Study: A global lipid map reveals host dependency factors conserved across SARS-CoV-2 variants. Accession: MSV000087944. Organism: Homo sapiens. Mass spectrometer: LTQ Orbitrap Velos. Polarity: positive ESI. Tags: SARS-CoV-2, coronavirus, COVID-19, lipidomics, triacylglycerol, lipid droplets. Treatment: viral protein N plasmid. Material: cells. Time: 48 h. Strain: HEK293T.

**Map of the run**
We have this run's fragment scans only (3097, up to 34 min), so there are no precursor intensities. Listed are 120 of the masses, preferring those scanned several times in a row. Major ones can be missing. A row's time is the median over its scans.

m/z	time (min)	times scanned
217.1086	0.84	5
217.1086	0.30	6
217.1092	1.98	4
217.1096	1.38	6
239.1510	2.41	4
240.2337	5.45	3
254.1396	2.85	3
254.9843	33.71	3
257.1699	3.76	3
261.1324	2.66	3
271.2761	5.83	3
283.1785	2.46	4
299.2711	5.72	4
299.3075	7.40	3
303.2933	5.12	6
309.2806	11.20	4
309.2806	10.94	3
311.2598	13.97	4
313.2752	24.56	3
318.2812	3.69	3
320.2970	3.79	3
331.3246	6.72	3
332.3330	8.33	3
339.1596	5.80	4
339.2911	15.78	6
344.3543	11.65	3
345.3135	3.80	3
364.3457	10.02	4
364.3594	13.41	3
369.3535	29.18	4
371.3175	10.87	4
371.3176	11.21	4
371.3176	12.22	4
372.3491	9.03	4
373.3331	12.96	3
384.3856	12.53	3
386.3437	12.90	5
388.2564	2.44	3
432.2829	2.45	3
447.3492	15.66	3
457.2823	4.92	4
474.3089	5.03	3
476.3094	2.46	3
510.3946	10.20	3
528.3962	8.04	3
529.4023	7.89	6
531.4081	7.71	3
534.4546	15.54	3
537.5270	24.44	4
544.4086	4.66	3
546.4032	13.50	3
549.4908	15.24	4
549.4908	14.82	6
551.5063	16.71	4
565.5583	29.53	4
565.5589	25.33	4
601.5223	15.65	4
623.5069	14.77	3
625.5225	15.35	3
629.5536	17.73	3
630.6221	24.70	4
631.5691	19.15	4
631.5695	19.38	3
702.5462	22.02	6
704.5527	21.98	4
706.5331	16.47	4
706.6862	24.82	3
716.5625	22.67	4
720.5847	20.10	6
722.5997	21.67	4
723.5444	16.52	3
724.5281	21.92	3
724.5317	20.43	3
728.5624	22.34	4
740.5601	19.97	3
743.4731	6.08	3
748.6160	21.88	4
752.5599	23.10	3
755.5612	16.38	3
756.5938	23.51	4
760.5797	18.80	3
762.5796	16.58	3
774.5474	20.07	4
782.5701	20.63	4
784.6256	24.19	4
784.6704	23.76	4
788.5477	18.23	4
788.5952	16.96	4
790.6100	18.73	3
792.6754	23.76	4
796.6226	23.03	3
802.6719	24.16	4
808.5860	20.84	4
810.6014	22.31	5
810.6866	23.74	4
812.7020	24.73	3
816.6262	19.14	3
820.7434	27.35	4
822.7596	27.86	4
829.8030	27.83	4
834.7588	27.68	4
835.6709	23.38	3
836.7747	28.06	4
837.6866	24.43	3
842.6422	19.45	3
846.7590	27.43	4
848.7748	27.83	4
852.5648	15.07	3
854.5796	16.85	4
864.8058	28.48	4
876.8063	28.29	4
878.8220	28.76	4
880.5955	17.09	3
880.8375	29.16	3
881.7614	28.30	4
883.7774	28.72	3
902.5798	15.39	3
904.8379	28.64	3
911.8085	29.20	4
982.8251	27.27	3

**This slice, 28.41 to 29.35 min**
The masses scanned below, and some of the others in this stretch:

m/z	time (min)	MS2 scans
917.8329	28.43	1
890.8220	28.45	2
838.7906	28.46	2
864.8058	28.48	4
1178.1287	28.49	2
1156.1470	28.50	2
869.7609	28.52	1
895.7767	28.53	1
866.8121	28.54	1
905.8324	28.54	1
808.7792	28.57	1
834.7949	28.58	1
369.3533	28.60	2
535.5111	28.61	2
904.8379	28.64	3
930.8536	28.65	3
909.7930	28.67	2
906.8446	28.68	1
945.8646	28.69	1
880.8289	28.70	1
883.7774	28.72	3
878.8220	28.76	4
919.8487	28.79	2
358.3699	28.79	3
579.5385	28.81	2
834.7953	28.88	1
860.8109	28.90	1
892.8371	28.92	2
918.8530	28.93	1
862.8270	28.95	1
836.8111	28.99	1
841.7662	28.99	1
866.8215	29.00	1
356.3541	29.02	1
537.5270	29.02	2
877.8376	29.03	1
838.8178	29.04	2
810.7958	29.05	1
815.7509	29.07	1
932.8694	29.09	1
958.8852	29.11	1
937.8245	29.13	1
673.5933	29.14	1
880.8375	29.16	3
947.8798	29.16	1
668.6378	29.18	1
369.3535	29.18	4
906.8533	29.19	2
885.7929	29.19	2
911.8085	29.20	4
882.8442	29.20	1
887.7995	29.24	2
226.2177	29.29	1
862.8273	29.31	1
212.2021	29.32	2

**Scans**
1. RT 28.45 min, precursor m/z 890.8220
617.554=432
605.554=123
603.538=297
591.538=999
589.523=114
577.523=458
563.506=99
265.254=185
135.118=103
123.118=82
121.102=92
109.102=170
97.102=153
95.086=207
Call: [M+NH4]+ of TG 53:2, C56H104O6 (rule-based lipid annotation).
Peak assignments: 617.554 C40H73O4+; 605.554 C39H73O4+; 603.538 C39H71O4+; 591.538 C38H71O4+; 589.523 C38H69O4+; 577.523 C37H69O4+; 563.506 C36H67O4+; 265.254 C18H33O+; 135.118 C10H15+; 123.118 C9H15+; 121.102 C9H13+; 109.102 C8H13+; 97.102 C7H13+; 95.086 C7H11+

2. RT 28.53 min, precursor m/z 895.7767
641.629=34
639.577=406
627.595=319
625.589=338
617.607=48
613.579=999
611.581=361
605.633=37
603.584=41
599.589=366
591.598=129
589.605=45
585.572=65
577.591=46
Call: Elutes with scan 1, and together they fit one molecule, C56H104O6, as [M+NH4]+ there and [M+Na]+ here. So this ion is probably C56H104NaO6+.
Peak assignments: 627.595 C39H79O5+; 613.579 C38H77O5+; 611.581 C42H75O2+

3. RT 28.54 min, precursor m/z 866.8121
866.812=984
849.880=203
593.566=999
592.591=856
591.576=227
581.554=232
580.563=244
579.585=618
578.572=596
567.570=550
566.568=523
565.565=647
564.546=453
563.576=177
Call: Best ion formula, uncertain: C54H106NO6+. The selected precursor is its M+2 isotope peak.

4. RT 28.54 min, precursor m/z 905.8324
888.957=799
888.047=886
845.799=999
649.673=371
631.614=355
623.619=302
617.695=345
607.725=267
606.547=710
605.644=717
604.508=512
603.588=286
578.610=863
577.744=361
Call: Best ion formula, uncertain: C56H109N2O6+. This ion alone may not settle the call.

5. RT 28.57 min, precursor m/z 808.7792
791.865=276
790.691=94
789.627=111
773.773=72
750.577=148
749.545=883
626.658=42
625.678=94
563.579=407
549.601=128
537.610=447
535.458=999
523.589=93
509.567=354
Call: Best ion formula, uncertain: C51H102NO5+. Much of the strong signal is not assigned to this ion.

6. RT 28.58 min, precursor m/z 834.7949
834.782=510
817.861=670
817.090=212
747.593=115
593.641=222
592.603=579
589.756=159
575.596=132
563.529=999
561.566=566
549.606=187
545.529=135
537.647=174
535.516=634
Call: Best ion formula, uncertain: C53H104NO5+.

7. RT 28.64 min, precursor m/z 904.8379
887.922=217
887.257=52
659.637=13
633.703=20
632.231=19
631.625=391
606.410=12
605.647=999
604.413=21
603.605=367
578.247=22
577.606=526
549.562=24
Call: Best ion formula, uncertain: C57H110NO6+.

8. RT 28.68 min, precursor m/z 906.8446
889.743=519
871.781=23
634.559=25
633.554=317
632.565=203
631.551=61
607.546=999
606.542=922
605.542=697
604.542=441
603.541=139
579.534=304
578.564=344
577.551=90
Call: Best ion formula, uncertain: C57H110NO6+. The selected precursor is its M+2 isotope peak.

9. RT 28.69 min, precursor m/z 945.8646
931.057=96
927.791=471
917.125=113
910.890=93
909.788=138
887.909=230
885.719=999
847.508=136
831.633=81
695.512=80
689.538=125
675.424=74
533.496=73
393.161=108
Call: Best ion formula, uncertain: C59H113N2O6+. This ion alone may not settle the call.

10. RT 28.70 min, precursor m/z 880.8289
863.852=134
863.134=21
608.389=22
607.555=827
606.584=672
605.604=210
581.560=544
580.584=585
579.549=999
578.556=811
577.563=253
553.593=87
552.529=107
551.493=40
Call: Best ion formula, uncertain: C55H108NO6+. The selected precursor is its M+2 isotope peak.

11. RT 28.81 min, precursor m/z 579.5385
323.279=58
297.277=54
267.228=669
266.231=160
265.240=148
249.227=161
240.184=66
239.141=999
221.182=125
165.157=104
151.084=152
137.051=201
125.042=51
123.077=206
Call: Ion formula C37H71O4+; adduct and structure open. A better scan would help confirm this. Much of the strong signal is not assigned to this ion.

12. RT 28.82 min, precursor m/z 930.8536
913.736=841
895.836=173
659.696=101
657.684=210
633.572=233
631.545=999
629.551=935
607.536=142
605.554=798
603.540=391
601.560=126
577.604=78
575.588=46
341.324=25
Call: Ion formula C59H112NO6+; adduct and structure open.

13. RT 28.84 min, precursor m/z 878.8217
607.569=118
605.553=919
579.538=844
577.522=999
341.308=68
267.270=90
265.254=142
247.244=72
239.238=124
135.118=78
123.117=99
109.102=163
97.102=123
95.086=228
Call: Lipid: TG 52:1 (C55H104O6, [M+NH4]+).
Peak assignments: 607.569 C39H75O4+; 605.553 C39H73O4+; 579.538 C37H71O4+; 577.522 C37H69O4+; 341.308 C21H41O3+; 267.270 C18H35O+; 265.254 C18H33O+; 247.244 C18H31+; 239.238 C16H31O+; 135.118 C10H15+; 123.117 C9H15+; 109.102 C8H13+; 97.102 C7H13+; 95.086 C7H11+

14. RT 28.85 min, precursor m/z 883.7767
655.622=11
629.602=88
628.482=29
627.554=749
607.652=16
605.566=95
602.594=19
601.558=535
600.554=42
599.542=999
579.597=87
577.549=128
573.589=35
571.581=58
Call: Comes out with scan 13, and the two masses fit one molecule, C55H104O6, as [M+NH4]+ there and [M+Na]+ here. That would make the ion C55H104NaO6+.
Peak assignments: 605.566 C41H74NaO+; 571.581 C38H76NaO+

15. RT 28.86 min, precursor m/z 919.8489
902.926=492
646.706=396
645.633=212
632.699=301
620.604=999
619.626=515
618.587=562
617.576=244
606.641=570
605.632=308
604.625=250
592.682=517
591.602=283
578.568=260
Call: Best ion formula, uncertain: C57H111N2O6+. This ion alone may not settle the call.

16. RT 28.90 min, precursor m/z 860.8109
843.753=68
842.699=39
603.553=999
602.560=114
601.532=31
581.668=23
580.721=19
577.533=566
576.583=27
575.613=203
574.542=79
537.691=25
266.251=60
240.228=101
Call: Best ion formula, uncertain: C55H106NO5+.

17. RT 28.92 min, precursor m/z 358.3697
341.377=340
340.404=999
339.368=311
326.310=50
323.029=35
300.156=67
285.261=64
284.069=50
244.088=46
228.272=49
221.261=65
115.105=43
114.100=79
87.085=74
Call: Best ion formula, uncertain: C22H48NO2+. Much of the strong signal is not assigned to this ion.

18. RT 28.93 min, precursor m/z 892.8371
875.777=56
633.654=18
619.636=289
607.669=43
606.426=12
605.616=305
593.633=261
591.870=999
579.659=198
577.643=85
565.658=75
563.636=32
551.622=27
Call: Best ion formula, uncertain: C56H110NO6+. Much of the strong signal is not assigned to this ion.

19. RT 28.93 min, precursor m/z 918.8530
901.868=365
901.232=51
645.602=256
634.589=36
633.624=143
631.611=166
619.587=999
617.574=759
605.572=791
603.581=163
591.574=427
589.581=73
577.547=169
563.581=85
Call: Best ion formula, uncertain: C58H112NO6+.

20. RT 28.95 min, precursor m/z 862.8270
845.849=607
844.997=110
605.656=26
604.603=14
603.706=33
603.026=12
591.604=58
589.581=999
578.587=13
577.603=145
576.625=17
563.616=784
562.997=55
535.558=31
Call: Best ion formula, uncertain: C55H108NO5+. (p = 0.71).
Peak assignments: 563.616 C39H79O+

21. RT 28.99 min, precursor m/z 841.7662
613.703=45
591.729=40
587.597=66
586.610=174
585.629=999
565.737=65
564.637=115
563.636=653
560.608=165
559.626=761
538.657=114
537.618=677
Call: Best ion formula, uncertain: C53H102NaO5+. This ion alone may not settle the call.

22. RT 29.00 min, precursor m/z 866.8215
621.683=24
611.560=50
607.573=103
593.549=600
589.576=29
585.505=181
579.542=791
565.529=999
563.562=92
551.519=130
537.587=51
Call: Ion formula C54H108NO6+; adduct and structure open.

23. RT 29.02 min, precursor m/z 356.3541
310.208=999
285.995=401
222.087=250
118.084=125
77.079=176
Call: Ion formula C22H46NO2+; adduct and structure open.

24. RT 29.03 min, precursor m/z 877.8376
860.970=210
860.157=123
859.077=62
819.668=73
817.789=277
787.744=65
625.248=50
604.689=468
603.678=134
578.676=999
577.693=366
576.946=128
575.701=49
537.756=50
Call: Best ion formula, uncertain: C55H109N2O5+. A better scan would help confirm this.

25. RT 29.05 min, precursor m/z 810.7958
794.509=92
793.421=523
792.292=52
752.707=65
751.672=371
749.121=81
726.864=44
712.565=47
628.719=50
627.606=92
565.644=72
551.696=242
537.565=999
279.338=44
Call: Best ion formula, uncertain: C51H104NO5+.

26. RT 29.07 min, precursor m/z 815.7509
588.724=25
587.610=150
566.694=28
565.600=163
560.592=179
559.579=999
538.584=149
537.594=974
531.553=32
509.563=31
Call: Best ion formula, uncertain: C51H100NaO5+. This ion alone may not settle the call.

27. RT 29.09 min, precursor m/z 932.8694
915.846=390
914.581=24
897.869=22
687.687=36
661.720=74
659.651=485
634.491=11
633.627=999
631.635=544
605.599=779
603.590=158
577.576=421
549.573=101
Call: Best ion formula, uncertain: C59H114NO6+.

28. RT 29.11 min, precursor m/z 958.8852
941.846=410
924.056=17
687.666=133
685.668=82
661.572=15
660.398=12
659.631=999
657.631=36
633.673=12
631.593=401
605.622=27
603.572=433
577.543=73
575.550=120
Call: Ion formula C61H116NO6+; adduct and structure open.

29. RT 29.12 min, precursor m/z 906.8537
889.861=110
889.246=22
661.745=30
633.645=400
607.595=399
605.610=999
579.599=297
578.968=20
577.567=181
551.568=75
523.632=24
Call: Ion formula C57H112NO6+; adduct and structure open. A better scan would help confirm this.

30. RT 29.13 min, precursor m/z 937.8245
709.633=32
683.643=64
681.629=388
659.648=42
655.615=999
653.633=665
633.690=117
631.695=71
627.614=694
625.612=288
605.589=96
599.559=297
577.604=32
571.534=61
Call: Ion formula C59H110NaO6+; adduct and structure open. A better scan would help confirm this. Much of the strong signal is not assigned to this ion.

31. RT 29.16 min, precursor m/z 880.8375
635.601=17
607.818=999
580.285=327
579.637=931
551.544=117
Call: Best ion formula, uncertain: C55H110NO6+. A better scan would help confirm this.

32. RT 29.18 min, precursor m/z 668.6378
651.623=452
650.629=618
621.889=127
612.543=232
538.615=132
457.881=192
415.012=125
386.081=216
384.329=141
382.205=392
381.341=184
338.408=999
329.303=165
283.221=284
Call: Best ion formula, uncertain: C45H82NO2+.

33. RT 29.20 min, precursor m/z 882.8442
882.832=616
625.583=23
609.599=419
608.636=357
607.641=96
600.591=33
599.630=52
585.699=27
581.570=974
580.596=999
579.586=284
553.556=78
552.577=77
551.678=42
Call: Best ion formula, uncertain: C55H110NO6+. The selected precursor is its M+2 isotope peak.

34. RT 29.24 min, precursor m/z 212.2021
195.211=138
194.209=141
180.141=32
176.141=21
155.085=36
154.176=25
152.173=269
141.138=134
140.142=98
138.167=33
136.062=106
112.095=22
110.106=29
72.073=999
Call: Best ion formula, uncertain: C13H26NO+. Much of the strong signal is not assigned to this ion.

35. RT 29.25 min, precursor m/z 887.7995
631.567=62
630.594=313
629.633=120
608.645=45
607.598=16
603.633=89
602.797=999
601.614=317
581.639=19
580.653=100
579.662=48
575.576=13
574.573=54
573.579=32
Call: Ion formula C55H106NaO6+; adduct and structure open. The selected precursor is its M+2 isotope peak.

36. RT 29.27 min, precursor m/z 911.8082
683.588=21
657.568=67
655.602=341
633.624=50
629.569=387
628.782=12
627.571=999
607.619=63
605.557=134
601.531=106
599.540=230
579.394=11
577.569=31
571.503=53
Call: Likely formula C57H108O6 ([M+Na]+, ion C57H108NaO6+). (p = 0.81). Likely class: Glycerolipids. A better scan would help confirm this.
Peak assignments: 655.602 C42H80NaO3+; 627.571 C40H76NaO3+; 599.540 C38H72NaO3+

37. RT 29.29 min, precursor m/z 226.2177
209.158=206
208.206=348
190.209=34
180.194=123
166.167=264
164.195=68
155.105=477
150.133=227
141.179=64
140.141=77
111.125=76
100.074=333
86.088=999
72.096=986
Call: Best ion formula, uncertain: C14H28NO+. A better scan would help confirm this. Much of the strong signal is not assigned to this ion.

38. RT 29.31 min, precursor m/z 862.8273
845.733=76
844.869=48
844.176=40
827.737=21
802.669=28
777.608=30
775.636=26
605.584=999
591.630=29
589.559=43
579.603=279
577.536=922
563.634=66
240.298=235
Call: Best ion formula, uncertain: C55H108NO5+. A better scan would help confirm this.

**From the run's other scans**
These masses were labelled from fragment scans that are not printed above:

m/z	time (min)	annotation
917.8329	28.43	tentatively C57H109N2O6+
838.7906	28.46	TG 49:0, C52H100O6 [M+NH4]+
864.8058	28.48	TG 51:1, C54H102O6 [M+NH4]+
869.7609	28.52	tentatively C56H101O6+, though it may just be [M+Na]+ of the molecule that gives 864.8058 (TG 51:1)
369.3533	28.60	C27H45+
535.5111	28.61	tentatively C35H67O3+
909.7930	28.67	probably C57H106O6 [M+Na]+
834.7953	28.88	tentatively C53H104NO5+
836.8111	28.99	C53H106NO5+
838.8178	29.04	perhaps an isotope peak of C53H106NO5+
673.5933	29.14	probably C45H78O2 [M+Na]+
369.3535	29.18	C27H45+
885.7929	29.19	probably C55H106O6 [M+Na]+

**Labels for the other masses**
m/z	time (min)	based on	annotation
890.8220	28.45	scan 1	TG 53:2, C56H104O6 [M+NH4]+
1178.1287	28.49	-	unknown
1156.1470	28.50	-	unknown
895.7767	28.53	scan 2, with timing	probably [M+Na]+ of the molecule that gives 890.8220 (TG 53:2)
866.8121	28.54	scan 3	perhaps an isotope peak of C54H106NO6+
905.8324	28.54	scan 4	tentatively C56H109N2O6+
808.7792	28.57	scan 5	tentatively C51H102NO5+ (the spectrum may be mixed)
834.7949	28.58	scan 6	tentatively C53H104NO5+
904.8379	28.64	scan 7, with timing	probably [M+NH4]+ of the molecule that gives 909.7930 (C57H106O6)
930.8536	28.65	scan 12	probably C59H112NO6+
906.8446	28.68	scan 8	perhaps an isotope peak of C57H110NO6+
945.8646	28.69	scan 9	tentatively C59H113N2O6+
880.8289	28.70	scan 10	perhaps an isotope peak of C55H108NO6+
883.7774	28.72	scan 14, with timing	probably [M+Na]+ of the molecule that gives 878.8220 (TG 52:1)
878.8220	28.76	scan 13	TG 52:1, C55H104O6 [M+NH4]+
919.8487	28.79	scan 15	tentatively C57H111N2O6+
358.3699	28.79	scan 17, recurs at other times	tentatively C22H48NO2+ (the spectrum may be mixed) (perhaps background, or a peak's tail)
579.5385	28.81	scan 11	probably C37H71O4+ (the spectrum may be mixed)
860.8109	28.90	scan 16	tentatively C55H106NO5+
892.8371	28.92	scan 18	tentatively C56H110NO6+ (the spectrum may be mixed)
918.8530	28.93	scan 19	tentatively C58H112NO6+
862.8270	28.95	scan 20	tentatively C55H108NO5+
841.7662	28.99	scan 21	tentatively C53H102NaO5+
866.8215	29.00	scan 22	probably C54H108NO6+
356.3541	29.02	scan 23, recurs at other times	probably C22H46NO2+ (perhaps background, or a peak's tail)
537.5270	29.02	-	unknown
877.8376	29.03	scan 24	tentatively C55H109N2O5+
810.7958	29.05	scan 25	tentatively C51H104NO5+
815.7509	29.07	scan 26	tentatively C51H100NaO5+
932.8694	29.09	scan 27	tentatively C59H114NO6+
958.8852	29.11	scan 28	probably C61H116NO6+
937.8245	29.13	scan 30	probably C59H110NaO6+ (the spectrum may be mixed)
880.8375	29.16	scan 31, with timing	probably [M+NH4]+ of the molecule that gives 885.7929 (C55H106O6)
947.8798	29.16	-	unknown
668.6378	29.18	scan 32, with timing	probably [M+NH4]+ of the molecule that gives 673.5933 (C45H78O2)
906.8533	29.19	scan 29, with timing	probably [M+NH4]+ of the molecule that gives 911.8085 (C57H108O6)
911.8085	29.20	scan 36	probably C57H108O6 [M+Na]+
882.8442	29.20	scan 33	perhaps an isotope peak of C55H110NO6+
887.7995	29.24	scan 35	perhaps an isotope peak of C55H106NaO6+
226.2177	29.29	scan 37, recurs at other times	tentatively C14H28NO+ (the spectrum may be mixed) (perhaps background, or a peak's tail)
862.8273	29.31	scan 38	tentatively C55H108NO5+
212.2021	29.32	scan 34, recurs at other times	tentatively C13H26NO+ (the spectrum may be mixed) (perhaps background, or a peak's tail)

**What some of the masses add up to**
- At 28.45 min, 2 masses probably come from one molecule, TG 53:2 (C56H104O6): 890.8220 [M+NH4]+ and 895.7767 [M+Na]+.
- At 28.67 min, 2 masses probably come from one molecule, C57H106O6: 909.7930 [M+Na]+ and 904.8379 [M+NH4]+.
- At 28.76 min, 2 masses probably come from one molecule, TG 52:1 (C55H104O6): 878.8220 [M+NH4]+ and 883.7774 [M+Na]+.
- At 29.14 min, 2 masses probably come from one molecule, C45H78O2: 673.5933 [M+Na]+ and 668.6378 [M+NH4]+.
- At 29.19 min, 2 masses probably come from one molecule, C55H106O6: 885.7929 [M+Na]+ and 880.8375 [M+NH4]+.
- At 29.20 min, 2 masses probably come from one molecule, C57H108O6: 911.8085 [M+Na]+ and 906.8533 [M+NH4]+.